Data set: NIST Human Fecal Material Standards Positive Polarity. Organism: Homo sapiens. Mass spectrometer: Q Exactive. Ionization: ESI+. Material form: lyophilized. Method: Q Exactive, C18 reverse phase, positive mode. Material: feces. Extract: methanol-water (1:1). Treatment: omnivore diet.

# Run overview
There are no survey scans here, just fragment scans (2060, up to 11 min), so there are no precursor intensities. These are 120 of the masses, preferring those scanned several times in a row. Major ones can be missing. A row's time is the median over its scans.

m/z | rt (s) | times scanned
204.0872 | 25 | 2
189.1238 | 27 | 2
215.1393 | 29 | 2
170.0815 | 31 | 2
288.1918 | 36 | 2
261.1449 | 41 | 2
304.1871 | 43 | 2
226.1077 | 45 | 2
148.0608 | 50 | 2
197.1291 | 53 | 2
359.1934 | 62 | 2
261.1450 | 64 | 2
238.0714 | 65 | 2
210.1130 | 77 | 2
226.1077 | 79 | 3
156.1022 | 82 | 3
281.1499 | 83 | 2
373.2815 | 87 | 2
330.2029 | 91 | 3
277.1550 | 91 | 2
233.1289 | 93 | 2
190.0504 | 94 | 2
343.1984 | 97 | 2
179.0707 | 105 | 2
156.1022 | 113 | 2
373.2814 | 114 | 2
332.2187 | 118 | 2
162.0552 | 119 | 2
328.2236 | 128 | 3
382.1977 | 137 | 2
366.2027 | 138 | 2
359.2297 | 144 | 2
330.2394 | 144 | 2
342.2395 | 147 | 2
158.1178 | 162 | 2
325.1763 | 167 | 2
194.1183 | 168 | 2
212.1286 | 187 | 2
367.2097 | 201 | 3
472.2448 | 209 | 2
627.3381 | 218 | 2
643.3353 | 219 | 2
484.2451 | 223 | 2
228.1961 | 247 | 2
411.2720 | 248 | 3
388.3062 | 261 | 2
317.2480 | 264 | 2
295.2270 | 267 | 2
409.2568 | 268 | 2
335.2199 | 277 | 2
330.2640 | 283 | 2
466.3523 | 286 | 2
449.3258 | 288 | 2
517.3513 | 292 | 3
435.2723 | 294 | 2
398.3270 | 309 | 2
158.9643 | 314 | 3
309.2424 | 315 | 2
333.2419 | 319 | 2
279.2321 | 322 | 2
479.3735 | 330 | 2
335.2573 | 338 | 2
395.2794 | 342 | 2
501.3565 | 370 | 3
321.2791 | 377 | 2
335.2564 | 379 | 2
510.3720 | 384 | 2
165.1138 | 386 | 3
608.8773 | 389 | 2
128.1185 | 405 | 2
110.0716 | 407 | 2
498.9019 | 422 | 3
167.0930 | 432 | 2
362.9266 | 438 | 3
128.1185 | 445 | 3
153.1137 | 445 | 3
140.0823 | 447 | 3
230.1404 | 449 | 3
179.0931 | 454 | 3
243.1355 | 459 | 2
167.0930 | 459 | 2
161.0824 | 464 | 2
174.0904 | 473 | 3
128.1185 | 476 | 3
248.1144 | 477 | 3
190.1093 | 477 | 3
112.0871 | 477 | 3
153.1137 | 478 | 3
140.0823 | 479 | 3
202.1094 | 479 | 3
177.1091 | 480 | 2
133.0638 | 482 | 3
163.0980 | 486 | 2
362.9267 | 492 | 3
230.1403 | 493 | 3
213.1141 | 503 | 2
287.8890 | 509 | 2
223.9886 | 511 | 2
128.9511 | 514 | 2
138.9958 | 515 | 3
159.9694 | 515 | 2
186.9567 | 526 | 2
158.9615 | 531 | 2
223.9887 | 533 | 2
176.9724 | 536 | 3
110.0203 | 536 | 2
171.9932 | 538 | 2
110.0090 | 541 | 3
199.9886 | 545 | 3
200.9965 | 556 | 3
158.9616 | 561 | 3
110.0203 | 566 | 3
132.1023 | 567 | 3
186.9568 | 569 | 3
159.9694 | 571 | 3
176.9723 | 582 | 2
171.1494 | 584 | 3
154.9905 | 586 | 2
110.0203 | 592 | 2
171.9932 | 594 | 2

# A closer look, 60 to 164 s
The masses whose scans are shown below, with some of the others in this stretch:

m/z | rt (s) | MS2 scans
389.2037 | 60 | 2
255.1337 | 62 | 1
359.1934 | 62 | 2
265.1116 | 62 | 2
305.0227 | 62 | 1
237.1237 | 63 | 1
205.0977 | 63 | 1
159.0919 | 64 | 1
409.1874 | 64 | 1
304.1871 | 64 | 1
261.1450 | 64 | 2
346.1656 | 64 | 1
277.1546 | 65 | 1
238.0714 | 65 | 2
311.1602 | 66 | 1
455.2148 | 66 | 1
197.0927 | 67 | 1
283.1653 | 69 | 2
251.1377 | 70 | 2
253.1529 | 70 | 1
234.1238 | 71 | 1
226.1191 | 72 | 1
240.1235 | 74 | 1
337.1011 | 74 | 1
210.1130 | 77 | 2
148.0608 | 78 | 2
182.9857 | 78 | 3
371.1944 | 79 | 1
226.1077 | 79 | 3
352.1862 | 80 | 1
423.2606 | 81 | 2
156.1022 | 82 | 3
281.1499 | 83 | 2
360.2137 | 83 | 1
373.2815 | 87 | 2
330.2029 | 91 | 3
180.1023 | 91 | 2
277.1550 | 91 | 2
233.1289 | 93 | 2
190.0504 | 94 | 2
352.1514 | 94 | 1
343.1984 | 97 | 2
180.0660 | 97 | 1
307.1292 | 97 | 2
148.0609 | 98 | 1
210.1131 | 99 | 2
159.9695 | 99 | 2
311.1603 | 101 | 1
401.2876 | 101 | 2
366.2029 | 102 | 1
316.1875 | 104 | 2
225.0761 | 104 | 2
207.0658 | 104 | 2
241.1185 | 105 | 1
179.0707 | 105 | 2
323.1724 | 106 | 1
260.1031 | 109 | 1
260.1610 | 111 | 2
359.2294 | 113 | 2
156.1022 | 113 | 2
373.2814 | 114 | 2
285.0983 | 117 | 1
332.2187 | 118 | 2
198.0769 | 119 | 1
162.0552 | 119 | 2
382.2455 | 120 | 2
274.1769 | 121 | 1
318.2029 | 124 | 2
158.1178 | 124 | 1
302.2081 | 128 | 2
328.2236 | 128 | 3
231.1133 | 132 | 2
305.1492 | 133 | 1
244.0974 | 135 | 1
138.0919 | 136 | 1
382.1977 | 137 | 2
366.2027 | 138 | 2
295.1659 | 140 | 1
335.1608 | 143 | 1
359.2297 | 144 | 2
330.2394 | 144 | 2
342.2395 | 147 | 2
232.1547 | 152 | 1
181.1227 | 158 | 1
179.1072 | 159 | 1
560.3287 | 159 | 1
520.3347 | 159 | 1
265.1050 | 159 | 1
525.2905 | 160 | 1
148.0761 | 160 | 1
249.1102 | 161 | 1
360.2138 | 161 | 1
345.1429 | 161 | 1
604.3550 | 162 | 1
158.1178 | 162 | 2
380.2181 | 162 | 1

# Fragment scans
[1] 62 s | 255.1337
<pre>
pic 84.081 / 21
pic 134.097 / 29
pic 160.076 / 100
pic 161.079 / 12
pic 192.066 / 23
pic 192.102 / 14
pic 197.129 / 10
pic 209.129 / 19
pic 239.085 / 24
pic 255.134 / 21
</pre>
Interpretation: Ion formula probably C12H19N2O4+.
Peaks:
- 255.134 C12H19N2O4+ precursor
- 209.129 C11H17N2O2+ loss of CH2O2
- 197.129 C10H17N2O2+ loss of C2H2O2
- 192.102 C11H14NO2+ loss of CH5NO2
- 192.066 C10H10NO3+
- 160.076 C10H10NO+
- 134.097 C9H12N+
- 84.081 C5H10N+

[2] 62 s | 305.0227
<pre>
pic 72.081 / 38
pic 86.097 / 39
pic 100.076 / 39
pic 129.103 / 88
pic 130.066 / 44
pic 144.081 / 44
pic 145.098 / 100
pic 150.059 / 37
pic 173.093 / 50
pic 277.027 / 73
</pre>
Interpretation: Probably not a sample metabolite as such: iron adduct ion, FeC12H13N2O4+. A better scan would help confirm this.

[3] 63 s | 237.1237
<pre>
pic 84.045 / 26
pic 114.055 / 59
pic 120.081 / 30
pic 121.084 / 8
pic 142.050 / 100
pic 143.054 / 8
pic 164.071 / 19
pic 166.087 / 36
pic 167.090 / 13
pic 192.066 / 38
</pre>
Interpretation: Tentatively Ala-phe, CC(N)C(=O)NC(Cc1ccccc1)C(=O)O or a related isomer (C12H16N2O3, [M+H]+). Class: Carboxylic acids and derivatives.
Peaks:
- 192.066 C10H10NO3+ loss of C2H7N
- 166.087 C9H12NO2+ loss of C3H5NO
- 164.071 C9H10NO2+ loss of C3H7NO
- 142.050 C6H8NO3+ loss of C6H9N
- 120.081 C8H10N+
- 114.055 C5H8NO2+
- 84.045 C4H6NO+
Possible structures for C12H16N2O3 [M+H]+ (probability):
- Ala-phe, CC(N)C(=O)NC(Cc1ccccc1)C(=O)O (10%)
- not listed (90%)

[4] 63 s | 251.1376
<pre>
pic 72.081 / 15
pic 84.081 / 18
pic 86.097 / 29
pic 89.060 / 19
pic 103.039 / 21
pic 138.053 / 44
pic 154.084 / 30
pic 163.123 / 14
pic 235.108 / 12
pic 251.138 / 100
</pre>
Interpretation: C11H20N2NaO3+; most likely C11H20N2O3 as [M+Na]+. No structure assigned. Class: Carboxylic acids and derivatives. A better scan would help confirm this.
Peaks:
- 251.138 C11H20N2NaO3+ precursor
- 163.123 C10H15N2+
- 154.084 C6H13NNaO2+ loss of C5H7NO
- 138.053 C5H9NNaO2+
- 103.039 C4H7O3+
- 86.097 C5H12N+
- 84.081 C5H10N+
- 72.081 C4H10N+
Possible structures for C11H20N2O3 [M+Na]+ (probability):
- Leucylproline, CC(C)CC(N)C(=O)N1CCCC1C(=O)O (11%)
- Pro-ile, CCC(C)C(NC(=O)C1CCCN1)C(=O)O (3%)
- H-Ile-Pro-OH, CCC(C)C(N)C(=O)N1CCCC1C(=O)O (3%)
- not listed (83%)

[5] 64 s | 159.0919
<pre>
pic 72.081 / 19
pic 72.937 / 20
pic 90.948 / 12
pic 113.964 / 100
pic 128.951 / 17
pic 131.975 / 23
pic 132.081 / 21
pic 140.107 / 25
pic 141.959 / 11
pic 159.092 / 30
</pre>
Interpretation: Ion formula probably C10H11N2+. Some main peaks are unassigned, so the spectrum may be mixed.

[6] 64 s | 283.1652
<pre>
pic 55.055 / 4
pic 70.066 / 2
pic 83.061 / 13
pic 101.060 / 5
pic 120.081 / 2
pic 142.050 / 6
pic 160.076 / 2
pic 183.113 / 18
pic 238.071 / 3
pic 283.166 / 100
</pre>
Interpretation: Ion formula probably C14H23N2O4+. A better scan would help confirm this.
Peaks:
- 283.166 C14H23N2O4+ precursor
- 183.113 C9H15N2O2+
- 142.050 C6H8NO3+
- 120.081 C8H10N+
- 101.060 C5H9O2+
- 83.061 C4H7N2+
- 70.066 C4H8N+
- 55.055 C4H7+

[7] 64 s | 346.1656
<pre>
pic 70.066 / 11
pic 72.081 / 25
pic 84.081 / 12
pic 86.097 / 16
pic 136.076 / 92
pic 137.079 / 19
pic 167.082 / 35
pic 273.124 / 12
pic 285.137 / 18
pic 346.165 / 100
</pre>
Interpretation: By mass alone: 167.082 C8H11N2O2+, 136.076 C8H10NO+, 86.097 C5H12N+, 84.081 C5H10N+, 72.081 C4H10N+, 70.066 C4H8N+. Often a marker: 136.076 (tyrosine immonium), 86.097 (leucine or isoleucine immonium); isomers are possible.

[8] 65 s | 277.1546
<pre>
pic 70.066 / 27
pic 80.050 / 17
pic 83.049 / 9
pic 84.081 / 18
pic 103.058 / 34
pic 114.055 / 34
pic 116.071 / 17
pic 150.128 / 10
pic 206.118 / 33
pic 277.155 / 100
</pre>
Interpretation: Ion formula probably C15H21N2O3+. Another ion of the same compound would help confirm this.
Peaks:
- 277.155 C15H21N2O3+ precursor
- 206.118 C12H16NO2+ loss of C3H5NO
- 150.128 C10H16N+
- 116.071 C5H10NO2+
- 114.055 C5H8NO2+
- 84.081 C5H10N+
- 83.049 C5H7O+
- 80.050 C5H6N+
- 70.066 C4H8N+

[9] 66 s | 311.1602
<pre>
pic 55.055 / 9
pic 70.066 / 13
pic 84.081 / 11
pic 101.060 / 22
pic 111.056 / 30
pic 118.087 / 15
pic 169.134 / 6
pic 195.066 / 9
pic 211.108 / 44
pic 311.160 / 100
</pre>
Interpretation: Ion formula probably C15H23N2O5+. A better scan would help confirm this.
Peaks:
- 311.160 C15H23N2O5+ precursor
- 211.108 C10H15N2O3+
- 195.066 C10H11O4+
- 169.134 C9H17N2O+
- 118.087 C5H12NO2+
- 111.056 C5H7N2O+
- 101.060 C5H9O2+
- 84.081 C5H10N+
- 70.066 C4H8N+
- 55.055 C4H7+

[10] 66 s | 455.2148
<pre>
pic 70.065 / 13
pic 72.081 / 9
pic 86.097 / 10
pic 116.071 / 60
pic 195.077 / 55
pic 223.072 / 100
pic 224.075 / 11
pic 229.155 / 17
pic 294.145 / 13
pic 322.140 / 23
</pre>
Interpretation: Formula candidates: C20H31N4O8+ 0.12. By mass alone: 116.071 C5H10NO2+, 86.097 C5H12N+, 72.081 C4H10N+, 70.065 C4H8N+.

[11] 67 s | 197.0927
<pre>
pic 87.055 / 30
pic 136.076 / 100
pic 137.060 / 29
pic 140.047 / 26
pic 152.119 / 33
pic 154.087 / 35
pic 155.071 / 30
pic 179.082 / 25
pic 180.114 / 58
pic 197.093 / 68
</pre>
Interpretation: Ion formula probably C9H13N2O3+.
Peaks:
- 197.093 C9H13N2O3+ precursor
- 179.082 C9H11N2O2+ loss of H2O
- 155.071 C8H11O3+ loss of CH2N2
- 154.087 C8H12NO2+ loss of HNCO
- 140.047 C7H8O3+•
- 137.060 C8H9O2+ loss of CH4N2O
- 136.076 C8H10NO+ loss of CH3NO2
- 87.055 C3H7N2O+

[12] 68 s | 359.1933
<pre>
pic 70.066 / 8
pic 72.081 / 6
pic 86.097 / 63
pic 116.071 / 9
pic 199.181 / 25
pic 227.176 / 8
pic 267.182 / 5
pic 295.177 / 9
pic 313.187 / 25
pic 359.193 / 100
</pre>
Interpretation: C15H27N4O6+; most likely C15H26N4O6 as [M+H]+. No structure assigned.
Peaks:
- 359.193 C15H27N4O6+ precursor
- 313.187 C14H25N4O4+ loss of CH2O2
- 295.177 C14H23N4O3+ loss of CH2O2 + H2O
- 227.176 C12H23N2O2+
- 199.181 C11H23N2O+
- 116.071 C5H10NO2+
- 86.097 C5H12N+
- 72.081 C4H10N+
- 70.066 C4H8N+

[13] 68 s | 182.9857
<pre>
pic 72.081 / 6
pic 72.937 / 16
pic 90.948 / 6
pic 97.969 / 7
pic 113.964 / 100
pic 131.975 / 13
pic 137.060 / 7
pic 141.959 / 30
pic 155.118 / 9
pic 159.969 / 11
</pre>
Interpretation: Likely inorganic or metal-containing ion.

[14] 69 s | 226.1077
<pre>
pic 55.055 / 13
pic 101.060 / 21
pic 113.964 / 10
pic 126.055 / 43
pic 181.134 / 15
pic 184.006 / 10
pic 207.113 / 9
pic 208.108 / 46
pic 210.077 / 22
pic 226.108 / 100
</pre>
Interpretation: Ion formula probably C11H16NO4+.
Peaks:
- 226.108 C11H16NO4+ precursor
- 210.077 C10H12NO4+ loss of CH4
- 126.055 C6H8NO2+
- 101.060 C5H9O2+
- 55.055 C4H7+
Possible structures for C11H15NO4 [M+H]+ (probability):
- 5-(3-hydroxy-2-methyl-4-oxo-1-pyridinyl)pentanoic acid, Cc1c(O)c(=O)ccn1CCCCC(=O)O (10%)
- not listed (90%)

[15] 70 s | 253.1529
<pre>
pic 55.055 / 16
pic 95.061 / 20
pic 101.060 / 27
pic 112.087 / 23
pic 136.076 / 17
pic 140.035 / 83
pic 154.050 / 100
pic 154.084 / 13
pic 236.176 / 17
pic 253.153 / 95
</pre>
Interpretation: Ion formula probably C11H22N2NaO3+.

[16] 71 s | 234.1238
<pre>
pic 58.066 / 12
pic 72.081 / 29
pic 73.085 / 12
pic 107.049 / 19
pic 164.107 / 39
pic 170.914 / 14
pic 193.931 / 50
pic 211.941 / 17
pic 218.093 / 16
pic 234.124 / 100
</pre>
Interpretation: Ion formula probably C12H16N3O2+. The call may need more than this one scan.
Peaks:
- 234.124 C12H16N3O2+ precursor
- 218.093 C11H12N3O2+ loss of CH4
- 164.107 C10H14NO+ loss of C2H2N2O
- 107.049 C7H7O+
- 72.081 C4H10N+
- 58.066 C3H8N+

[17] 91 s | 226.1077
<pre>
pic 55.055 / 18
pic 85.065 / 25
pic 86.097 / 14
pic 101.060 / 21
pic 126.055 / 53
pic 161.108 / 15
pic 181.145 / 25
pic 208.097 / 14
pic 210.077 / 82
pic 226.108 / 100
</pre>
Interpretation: Ion formula C11H16NO4+; adduct and structure open.
Peaks:
- 226.108 C11H16NO4+ precursor
- 210.077 C10H12NO4+ loss of CH4
- 208.097 C11H14NO3+ loss of H2O
- 126.055 C6H8NO2+
- 101.060 C5H9O2+
- 86.097 C5H12N+
- 85.065 C5H9O+
- 55.055 C4H7+

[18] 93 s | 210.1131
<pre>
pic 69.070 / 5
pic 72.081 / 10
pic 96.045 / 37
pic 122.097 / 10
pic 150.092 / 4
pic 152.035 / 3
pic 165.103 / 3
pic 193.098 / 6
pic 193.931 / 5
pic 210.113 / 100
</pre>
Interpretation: Ion formula C11H16NO3+; adduct and structure open.
Peaks:
- 210.113 C11H16NO3+ precursor
- 152.035 C7H6NO3+ loss of C4H10
- 150.092 C9H12NO+ loss of C2H4O2
- 122.097 C8H12N+ loss of C3H4O3
- 96.045 C5H6NO+
- 72.081 C4H10N+
- 69.070 C5H9+

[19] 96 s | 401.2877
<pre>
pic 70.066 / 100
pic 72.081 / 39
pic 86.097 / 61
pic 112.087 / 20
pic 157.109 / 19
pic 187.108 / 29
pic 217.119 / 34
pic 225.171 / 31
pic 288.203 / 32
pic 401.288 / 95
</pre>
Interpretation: C18H37N6O4+; most likely C18H36N6O4 as [M+H]+. No structure assigned. Class: Polypeptides.
Peaks:
- 401.288 C18H37N6O4+ precursor
- 288.203 C12H26N5O3+
- 225.171 C11H21N4O+
- 217.119 C9H17N2O4+
- 187.108 C8H15N2O3+
- 157.109 C6H13N4O+
- 112.087 C5H10N3+
- 86.097 C5H12N+
- 72.081 C4H10N+
- 70.066 C4H8N+

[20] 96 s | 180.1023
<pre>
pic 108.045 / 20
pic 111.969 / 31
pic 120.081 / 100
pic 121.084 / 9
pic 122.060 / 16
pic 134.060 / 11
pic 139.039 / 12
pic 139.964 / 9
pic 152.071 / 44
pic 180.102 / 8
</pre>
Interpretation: [M+H]+ of C10H13NO2: Methyl l-phenylalaninate, COC(=O)C(N)Cc1ccccc1. Class: Carboxylic acids and derivatives.
Peaks:
- 180.102 C10H14NO2+ precursor
- 152.071 C8H10NO2+ loss of C2H4
- 134.060 C8H8NO+ loss of C2H6O
- 122.060 C7H8NO+ loss of C3H6O
- 120.081 C8H10N+ phenylalanine immonium
- 108.045 C6H6NO+ loss of C4H8O
Possible structures for C10H13NO2 [M+H]+ (probability):
- Methyl l-phenylalaninate, COC(=O)C(N)Cc1ccccc1 (90%)
- not listed (10%)

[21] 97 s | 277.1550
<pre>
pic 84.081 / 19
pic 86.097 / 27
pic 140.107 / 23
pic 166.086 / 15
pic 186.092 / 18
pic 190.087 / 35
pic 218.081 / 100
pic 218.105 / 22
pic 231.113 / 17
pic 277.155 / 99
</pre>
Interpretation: Ion formula probably C15H21N2O3+.
Peaks:
- 277.155 C15H21N2O3+ precursor
- 231.113 C13H15N2O2+ loss of C2H6O
- 218.105 C12H14N2O2+•
- 218.081 C12H12NO3+ loss of C3H9N
- 190.087 C11H12NO2+ loss of C4H9NO
- 186.092 C12H12NO+ loss of C3H9NO2
- 166.086 C9H12NO2+
- 140.107 C8H14NO+
- 86.097 C5H12N+
- 84.081 C5H10N+

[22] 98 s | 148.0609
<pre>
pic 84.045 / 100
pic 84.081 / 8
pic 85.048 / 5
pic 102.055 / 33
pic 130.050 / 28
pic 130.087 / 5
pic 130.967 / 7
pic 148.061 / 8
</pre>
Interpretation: Level 2: glutamic acid | C5H9NO4 | [M+H]+ | C(N)(CCC(=O)O)C(=O)O. Compound class: Carboxylic acids and derivatives.
Peaks:
- 148.061 C5H10NO4+ precursor
- 130.050 C5H8NO3+ loss of H2O
- 102.055 C4H8NO2+ loss of CH2O2
- 84.045 C4H6NO+ loss of CH2O2 + H2O

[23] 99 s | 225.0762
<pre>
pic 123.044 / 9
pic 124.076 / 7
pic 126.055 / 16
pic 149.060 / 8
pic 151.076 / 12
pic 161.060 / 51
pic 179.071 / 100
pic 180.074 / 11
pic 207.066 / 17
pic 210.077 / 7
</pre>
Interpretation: C11H13O5+; most likely C11H12O5 as [M+H]+. No structure assigned.
Peaks:
- 207.066 C11H11O4+ loss of H2O
- 179.071 C10H11O3+ loss of CH2O2
- 161.060 C10H9O2+ loss of CH2O2 + H2O
- 151.076 C9H11O2+ loss of C2H2O3
- 149.060 C9H9O2+ loss of C2H4O3
- 123.044 C7H7O2+

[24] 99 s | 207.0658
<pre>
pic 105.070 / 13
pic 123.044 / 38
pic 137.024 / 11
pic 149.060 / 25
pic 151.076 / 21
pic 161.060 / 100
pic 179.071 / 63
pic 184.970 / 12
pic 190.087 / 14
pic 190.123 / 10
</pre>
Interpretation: Elutes with scan 23, and the two masses fit one molecule, C11H12O5, as [M+H]+ there and [M+H-H2O]+ here. The ion is then C11H11O4+.
Peaks:
- 179.071 C10H11O3+ loss of CO
- 161.060 C10H9O2+ loss of CH2O2
- 151.076 C9H11O2+ loss of C2O2
- 149.060 C9H9O2+ loss of C2H2O2
- 137.024 C7H5O3+ loss of C4H6O
- 123.044 C7H7O2+ loss of C4H4O2
- 105.070 C8H9+

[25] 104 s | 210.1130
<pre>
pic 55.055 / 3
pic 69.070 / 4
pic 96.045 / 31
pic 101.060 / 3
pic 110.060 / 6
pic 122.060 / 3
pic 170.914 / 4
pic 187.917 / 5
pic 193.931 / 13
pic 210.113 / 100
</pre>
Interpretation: Ion formula C11H16NO3+; adduct and structure open.
Peaks:
- 210.113 C11H16NO3+ precursor
- 122.060 C7H8NO+ loss of C4H8O2
- 110.060 C6H8NO+
- 101.060 C5H9O2+
- 96.045 C5H6NO+
- 69.070 C5H9+
- 55.055 C4H7+

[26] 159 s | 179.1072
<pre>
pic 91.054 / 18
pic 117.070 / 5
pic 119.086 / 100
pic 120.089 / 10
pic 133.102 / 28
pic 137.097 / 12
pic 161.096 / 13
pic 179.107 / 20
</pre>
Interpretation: C11H15O2+; most likely C11H14O2 as [M+H]+. No structure assigned.
Peaks:
- 179.107 C11H15O2+ precursor
- 161.096 C11H13O+ loss of H2O
- 137.097 C9H13O+ loss of C2H2O
- 133.102 C10H13+ loss of CH2O2
- 119.086 C9H11+ loss of C2H4O2
- 117.070 C9H9+ loss of C2H6O2
- 91.054 C7H7+ loss of C4H8O2

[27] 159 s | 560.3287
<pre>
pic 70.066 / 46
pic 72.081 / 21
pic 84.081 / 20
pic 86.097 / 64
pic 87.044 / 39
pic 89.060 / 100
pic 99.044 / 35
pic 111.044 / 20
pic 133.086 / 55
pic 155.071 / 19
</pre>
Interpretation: Ion formula probably C25H46N5O9+. The call may need more than this one scan.
Peaks:
- 155.071 C8H11O3+
- 133.086 C6H13O3+
- 111.044 C6H7O2+
- 99.044 C5H7O2+
- 89.060 C4H9O2+
- 87.044 C4H7O2+
- 86.097 C5H12N+
- 84.081 C5H10N+
- 72.081 C4H10N+
- 70.066 C4H8N+

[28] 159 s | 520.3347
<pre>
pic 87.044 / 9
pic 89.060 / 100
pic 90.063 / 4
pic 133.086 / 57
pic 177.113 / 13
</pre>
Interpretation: Neutral formula C22H46O12 ([M+NH4]+); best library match undecaethylene glycol, SMILES C(CO)OCCOCCOCCOCCOCCOCCOCCOCCOCCOCCO. (Organic oxygen compounds > Organooxygen compounds).
Peaks:
- 177.113 C8H17O4+ (piece *CCOCCOCCOCCO)
- 133.086 C6H13O3+ (piece *CCOCCOCCO)
- 89.060 C4H9O2+ (piece *CCOCCO)
- 87.044 C4H7O2+

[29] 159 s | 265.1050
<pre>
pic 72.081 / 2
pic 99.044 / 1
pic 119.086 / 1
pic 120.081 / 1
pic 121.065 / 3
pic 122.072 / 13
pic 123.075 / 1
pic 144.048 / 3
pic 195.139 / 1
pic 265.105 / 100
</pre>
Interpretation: Ion formula C12H18NaO5+; adduct and structure open. Another ion of the same compound would help confirm this.

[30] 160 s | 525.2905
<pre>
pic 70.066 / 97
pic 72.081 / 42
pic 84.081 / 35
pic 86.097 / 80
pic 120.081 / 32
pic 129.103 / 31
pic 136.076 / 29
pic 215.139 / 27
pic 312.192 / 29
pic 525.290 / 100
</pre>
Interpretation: Comes out with scan 28, and together they fit one molecule, C22H46O12, as [M+NH4]+ there and [M+Na]+ here. From this scan alone: Formula candidates: C29H41N4O3S+ 0.21. By mass alone: 136.076 C8H10NO+, 129.103 C6H13N2O+, 120.081 C8H10N+, 86.097 C5H12N+, 84.081 C5H10N+, 72.081 C4H10N+, 70.066 C4H8N+. Often a marker: 136.076 (tyrosine immonium), 120.081 (phenylalanine immonium), 86.097 (leucine or isoleucine immonium); isomers are possible.

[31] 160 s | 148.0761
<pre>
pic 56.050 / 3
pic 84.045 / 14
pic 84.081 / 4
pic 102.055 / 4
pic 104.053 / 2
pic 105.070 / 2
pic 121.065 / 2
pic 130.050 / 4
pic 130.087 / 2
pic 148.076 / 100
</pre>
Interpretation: Ion formula probably C9H10NO+. A better scan would help confirm this.
Peaks:
- 148.076 C9H10NO+ precursor
- 121.065 C8H9O+ loss of HCN
- 105.070 C8H9+ loss of HNCO
- 84.045 C4H6NO+ loss of C5H4
- 56.050 C3H6N+ loss of C6H4O

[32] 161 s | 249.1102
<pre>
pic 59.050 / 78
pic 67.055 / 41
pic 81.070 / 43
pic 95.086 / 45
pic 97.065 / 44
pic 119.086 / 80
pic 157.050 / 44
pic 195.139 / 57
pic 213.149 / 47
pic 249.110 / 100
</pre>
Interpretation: By mass alone: 157.050 C7H9O4+, 119.086 C9H11+, 97.065 C6H9O+, 95.086 C7H11+, 81.070 C6H9+, 67.055 C5H7+, 59.050 C3H7O+.

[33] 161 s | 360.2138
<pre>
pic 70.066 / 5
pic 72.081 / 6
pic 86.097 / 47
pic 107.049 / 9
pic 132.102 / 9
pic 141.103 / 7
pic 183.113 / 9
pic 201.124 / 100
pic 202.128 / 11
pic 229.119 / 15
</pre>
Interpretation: C16H30N3O6+; most likely C16H29N3O6 as [M+H]+. No structure assigned. Class: Polypeptides.
Peaks:
- 229.119 C10H17N2O4+
- 201.124 C9H17N2O3+
- 183.113 C9H15N2O2+
- 141.103 C7H13N2O+
- 132.102 C6H14NO2+
- 107.049 C7H7O+
- 86.097 C5H12N+
- 72.081 C4H10N+
- 70.066 C4H8N+
Possible structures for C16H29N3O6 [M+H]+ (probability):
- Asp-Ile-Ile, CCC(C)C(NC(=O)C(NC(=O)C(N)CC(=O)O)C(C)CC)C(=O)O (11%)
- Asp-Leu-Ile, CCC(C)C(NC(=O)C(CC(C)C)NC(=O)C(N)CC(=O)O)C(=O)O (8%)
- Asp-Leu-Leu, CC(C)CC(NC(=O)C(CC(C)C)NC(=O)C(N)CC(=O)O)C(=O)O (7%)
- Asp-Ile-Leu, CCC(C)C(NC(=O)C(N)CC(=O)O)C(=O)NC(CC(C)C)C(=O)O (7%)
- not listed (67%)

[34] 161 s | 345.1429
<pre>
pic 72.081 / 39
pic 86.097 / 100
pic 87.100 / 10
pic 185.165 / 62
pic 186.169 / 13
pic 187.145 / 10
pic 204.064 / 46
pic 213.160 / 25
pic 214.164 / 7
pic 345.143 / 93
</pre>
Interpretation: Formula candidates: C13H26KN2O6+ 0.14; C16H22N2NaO5+ 0.10. By mass alone: 86.097 C5H12N+, 72.081 C4H10N+. Often a marker: 86.097 (leucine or isoleucine immonium); isomers are possible.

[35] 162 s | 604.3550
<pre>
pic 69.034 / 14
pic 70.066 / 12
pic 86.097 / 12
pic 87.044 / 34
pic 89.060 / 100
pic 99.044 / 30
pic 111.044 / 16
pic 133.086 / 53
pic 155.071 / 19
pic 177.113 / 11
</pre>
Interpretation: C26H54NO14+; most likely C26H50O14 as [M+NH4]+. No structure assigned.
Peaks:
- 177.113 C8H17O4+
- 155.071 C8H11O3+
- 133.086 C6H13O3+
- 111.044 C6H7O2+
- 99.044 C5H7O2+
- 89.060 C4H9O2+
- 87.044 C4H7O2+
- 69.034 C4H5O+
Possible structures for C26H50O14 [M+NH4]+ (probability):
- OCCOCCOCCOCCOCCOC1COC2C(OCCOCCOCCOCCOCCO)COC12 (in silico) (11%)
- OCCOCCOCCOCCOCCOCCOC1COC2C(OCCOCCOCCOCCO)COC12 (in silico) (4%)
- not listed (85%)

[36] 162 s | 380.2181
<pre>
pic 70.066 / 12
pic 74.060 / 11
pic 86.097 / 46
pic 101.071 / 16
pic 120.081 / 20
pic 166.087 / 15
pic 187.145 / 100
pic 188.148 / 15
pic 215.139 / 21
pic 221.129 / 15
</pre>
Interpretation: Tentatively Thr-Ile-Phe, CCC(C)C(NC(=O)C(N)C(C)O)C(=O)NC(Cc1ccccc1)C(=O)O or a related isomer (C19H29N3O5, [M+H]+). Class: Polypeptides.
Peaks:
- 221.129 C12H17N2O2+
- 215.139 C10H19N2O3+
- 187.145 C9H19N2O2+
- 166.087 C9H12NO2+
- 120.081 C8H10N+
- 101.071 C4H9N2O+
- 86.097 C5H12N+
- 74.060 C3H8NO+
- 70.066 C4H8N+

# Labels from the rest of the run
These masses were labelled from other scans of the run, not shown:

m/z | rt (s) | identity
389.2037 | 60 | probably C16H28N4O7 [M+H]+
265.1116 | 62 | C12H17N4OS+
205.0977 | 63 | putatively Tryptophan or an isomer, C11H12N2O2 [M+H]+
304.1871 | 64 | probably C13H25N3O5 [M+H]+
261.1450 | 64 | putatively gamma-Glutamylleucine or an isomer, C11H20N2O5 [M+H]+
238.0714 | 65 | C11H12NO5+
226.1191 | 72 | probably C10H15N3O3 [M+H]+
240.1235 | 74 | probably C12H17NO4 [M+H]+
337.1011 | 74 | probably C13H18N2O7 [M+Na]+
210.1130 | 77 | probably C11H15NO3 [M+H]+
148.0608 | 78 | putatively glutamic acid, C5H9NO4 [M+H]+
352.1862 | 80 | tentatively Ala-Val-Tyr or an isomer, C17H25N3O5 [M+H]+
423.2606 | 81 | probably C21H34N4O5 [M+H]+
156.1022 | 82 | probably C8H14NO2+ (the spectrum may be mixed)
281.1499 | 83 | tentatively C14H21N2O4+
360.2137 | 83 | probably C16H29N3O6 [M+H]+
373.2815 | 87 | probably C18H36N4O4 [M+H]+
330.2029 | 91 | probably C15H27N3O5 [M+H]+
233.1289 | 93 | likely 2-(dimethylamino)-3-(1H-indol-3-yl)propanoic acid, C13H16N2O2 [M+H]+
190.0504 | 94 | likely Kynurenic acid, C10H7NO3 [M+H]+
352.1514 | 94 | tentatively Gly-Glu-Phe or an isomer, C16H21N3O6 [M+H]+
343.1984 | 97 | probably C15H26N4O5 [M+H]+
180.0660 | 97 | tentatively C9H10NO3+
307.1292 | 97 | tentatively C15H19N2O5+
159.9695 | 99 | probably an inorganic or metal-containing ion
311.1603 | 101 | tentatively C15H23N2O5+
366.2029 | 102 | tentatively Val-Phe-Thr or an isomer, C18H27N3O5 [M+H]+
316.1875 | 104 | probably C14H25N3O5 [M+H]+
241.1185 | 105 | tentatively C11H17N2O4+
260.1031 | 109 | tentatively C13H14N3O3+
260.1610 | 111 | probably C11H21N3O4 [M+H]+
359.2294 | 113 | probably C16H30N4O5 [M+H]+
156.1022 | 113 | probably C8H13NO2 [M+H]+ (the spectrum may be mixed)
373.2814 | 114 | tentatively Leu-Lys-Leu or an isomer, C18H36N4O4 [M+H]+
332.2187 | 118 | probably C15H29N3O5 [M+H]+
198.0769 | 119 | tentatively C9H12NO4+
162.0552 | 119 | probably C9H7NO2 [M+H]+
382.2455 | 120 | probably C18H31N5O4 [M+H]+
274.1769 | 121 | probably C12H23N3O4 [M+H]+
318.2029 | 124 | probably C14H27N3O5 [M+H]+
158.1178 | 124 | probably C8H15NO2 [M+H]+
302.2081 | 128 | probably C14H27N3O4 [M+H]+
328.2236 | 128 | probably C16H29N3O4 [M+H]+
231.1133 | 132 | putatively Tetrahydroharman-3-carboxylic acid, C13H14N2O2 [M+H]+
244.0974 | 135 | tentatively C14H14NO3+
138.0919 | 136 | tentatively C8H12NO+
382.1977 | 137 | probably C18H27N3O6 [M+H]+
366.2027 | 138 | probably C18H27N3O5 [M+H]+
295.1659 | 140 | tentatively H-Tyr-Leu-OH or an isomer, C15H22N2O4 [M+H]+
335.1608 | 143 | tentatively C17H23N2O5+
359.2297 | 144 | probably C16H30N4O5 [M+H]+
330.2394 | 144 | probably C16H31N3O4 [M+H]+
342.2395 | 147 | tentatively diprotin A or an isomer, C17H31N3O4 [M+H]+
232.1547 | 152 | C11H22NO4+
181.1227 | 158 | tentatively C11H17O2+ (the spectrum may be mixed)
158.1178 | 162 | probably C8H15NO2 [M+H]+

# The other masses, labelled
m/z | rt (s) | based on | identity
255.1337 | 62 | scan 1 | tentatively C12H19N2O4+
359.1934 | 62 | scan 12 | probably C15H26N4O6 [M+H]+
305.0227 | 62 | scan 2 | probably an iron adduct ion
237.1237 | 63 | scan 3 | tentatively Ala-phe or an isomer, C12H16N2O3 [M+H]+
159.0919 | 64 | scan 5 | tentatively C10H11N2+ (the spectrum may be mixed)
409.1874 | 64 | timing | probably [2M+H]+ of the molecule that gives 205.0977 (putatively Tryptophan or an isomer)
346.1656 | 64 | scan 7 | unknown
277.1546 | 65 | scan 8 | tentatively C15H21N2O3+
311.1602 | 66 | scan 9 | tentatively C15H23N2O5+
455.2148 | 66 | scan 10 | unknown
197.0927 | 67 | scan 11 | tentatively C9H13N2O3+
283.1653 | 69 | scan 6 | tentatively C14H23N2O4+
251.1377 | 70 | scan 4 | probably C11H20N2O3 [M+Na]+
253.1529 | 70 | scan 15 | tentatively C11H22N2NaO3+
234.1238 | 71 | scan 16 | tentatively C12H16N3O2+
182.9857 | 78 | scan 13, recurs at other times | probably an inorganic or metal-containing ion (perhaps background, or a peak's tail)
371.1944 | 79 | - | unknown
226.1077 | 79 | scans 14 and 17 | tentatively C11H16NO4+
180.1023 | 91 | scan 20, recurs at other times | Methyl l-phenylalaninate, C10H13NO2 [M+H]+ (perhaps background, or a peak's tail)
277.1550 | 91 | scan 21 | tentatively C15H21N2O3+
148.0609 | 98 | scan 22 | putatively glutamic acid, C5H9NO4 [M+H]+
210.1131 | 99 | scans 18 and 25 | C11H16NO3+
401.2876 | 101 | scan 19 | probably C18H36N6O4 [M+H]+
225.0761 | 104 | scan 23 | probably C11H12O5 [M+H]+
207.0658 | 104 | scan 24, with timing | probably [M+H-H2O]+ of the molecule that gives 225.0761 (C11H12O5)
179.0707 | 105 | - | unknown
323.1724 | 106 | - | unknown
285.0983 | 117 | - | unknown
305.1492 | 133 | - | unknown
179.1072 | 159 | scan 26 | probably C11H14O2 [M+H]+
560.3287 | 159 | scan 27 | tentatively C25H46N5O9+
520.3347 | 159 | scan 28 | putatively undecaethylene glycol, C22H46O12 [M+NH4]+, usually a lab contaminant
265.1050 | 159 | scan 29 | probably C12H18NaO5+
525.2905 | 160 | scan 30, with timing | probably [M+Na]+ of the molecule that gives 520.3347 (putatively undecaethylene glycol), usually a lab contaminant
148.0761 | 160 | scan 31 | tentatively C9H10NO+
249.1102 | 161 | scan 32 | unknown
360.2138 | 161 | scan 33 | probably C16H29N3O6 [M+H]+
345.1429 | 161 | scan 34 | unknown
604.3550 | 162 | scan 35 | probably C26H50O14 [M+NH4]+
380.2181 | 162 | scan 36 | tentatively Thr-Ile-Phe or an isomer, C19H29N3O5 [M+H]+

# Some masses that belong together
- At 63 s, 2 masses probably come from one molecule, putatively Tryptophan or an isomer (C11H12N2O2): 205.0977 [M+H]+ and 409.1874 [2M+H]+.
- At 104 s, 2 masses probably come from one molecule, C11H12O5: 225.0761 [M+H]+ and 207.0658 [M+H-H2O]+.
- At 159 s, 2 masses probably come from one molecule, putatively undecaethylene glycol (C22H46O12), usually a lab contaminant: 520.3347 [M+NH4]+ and 525.2905 [M+Na]+.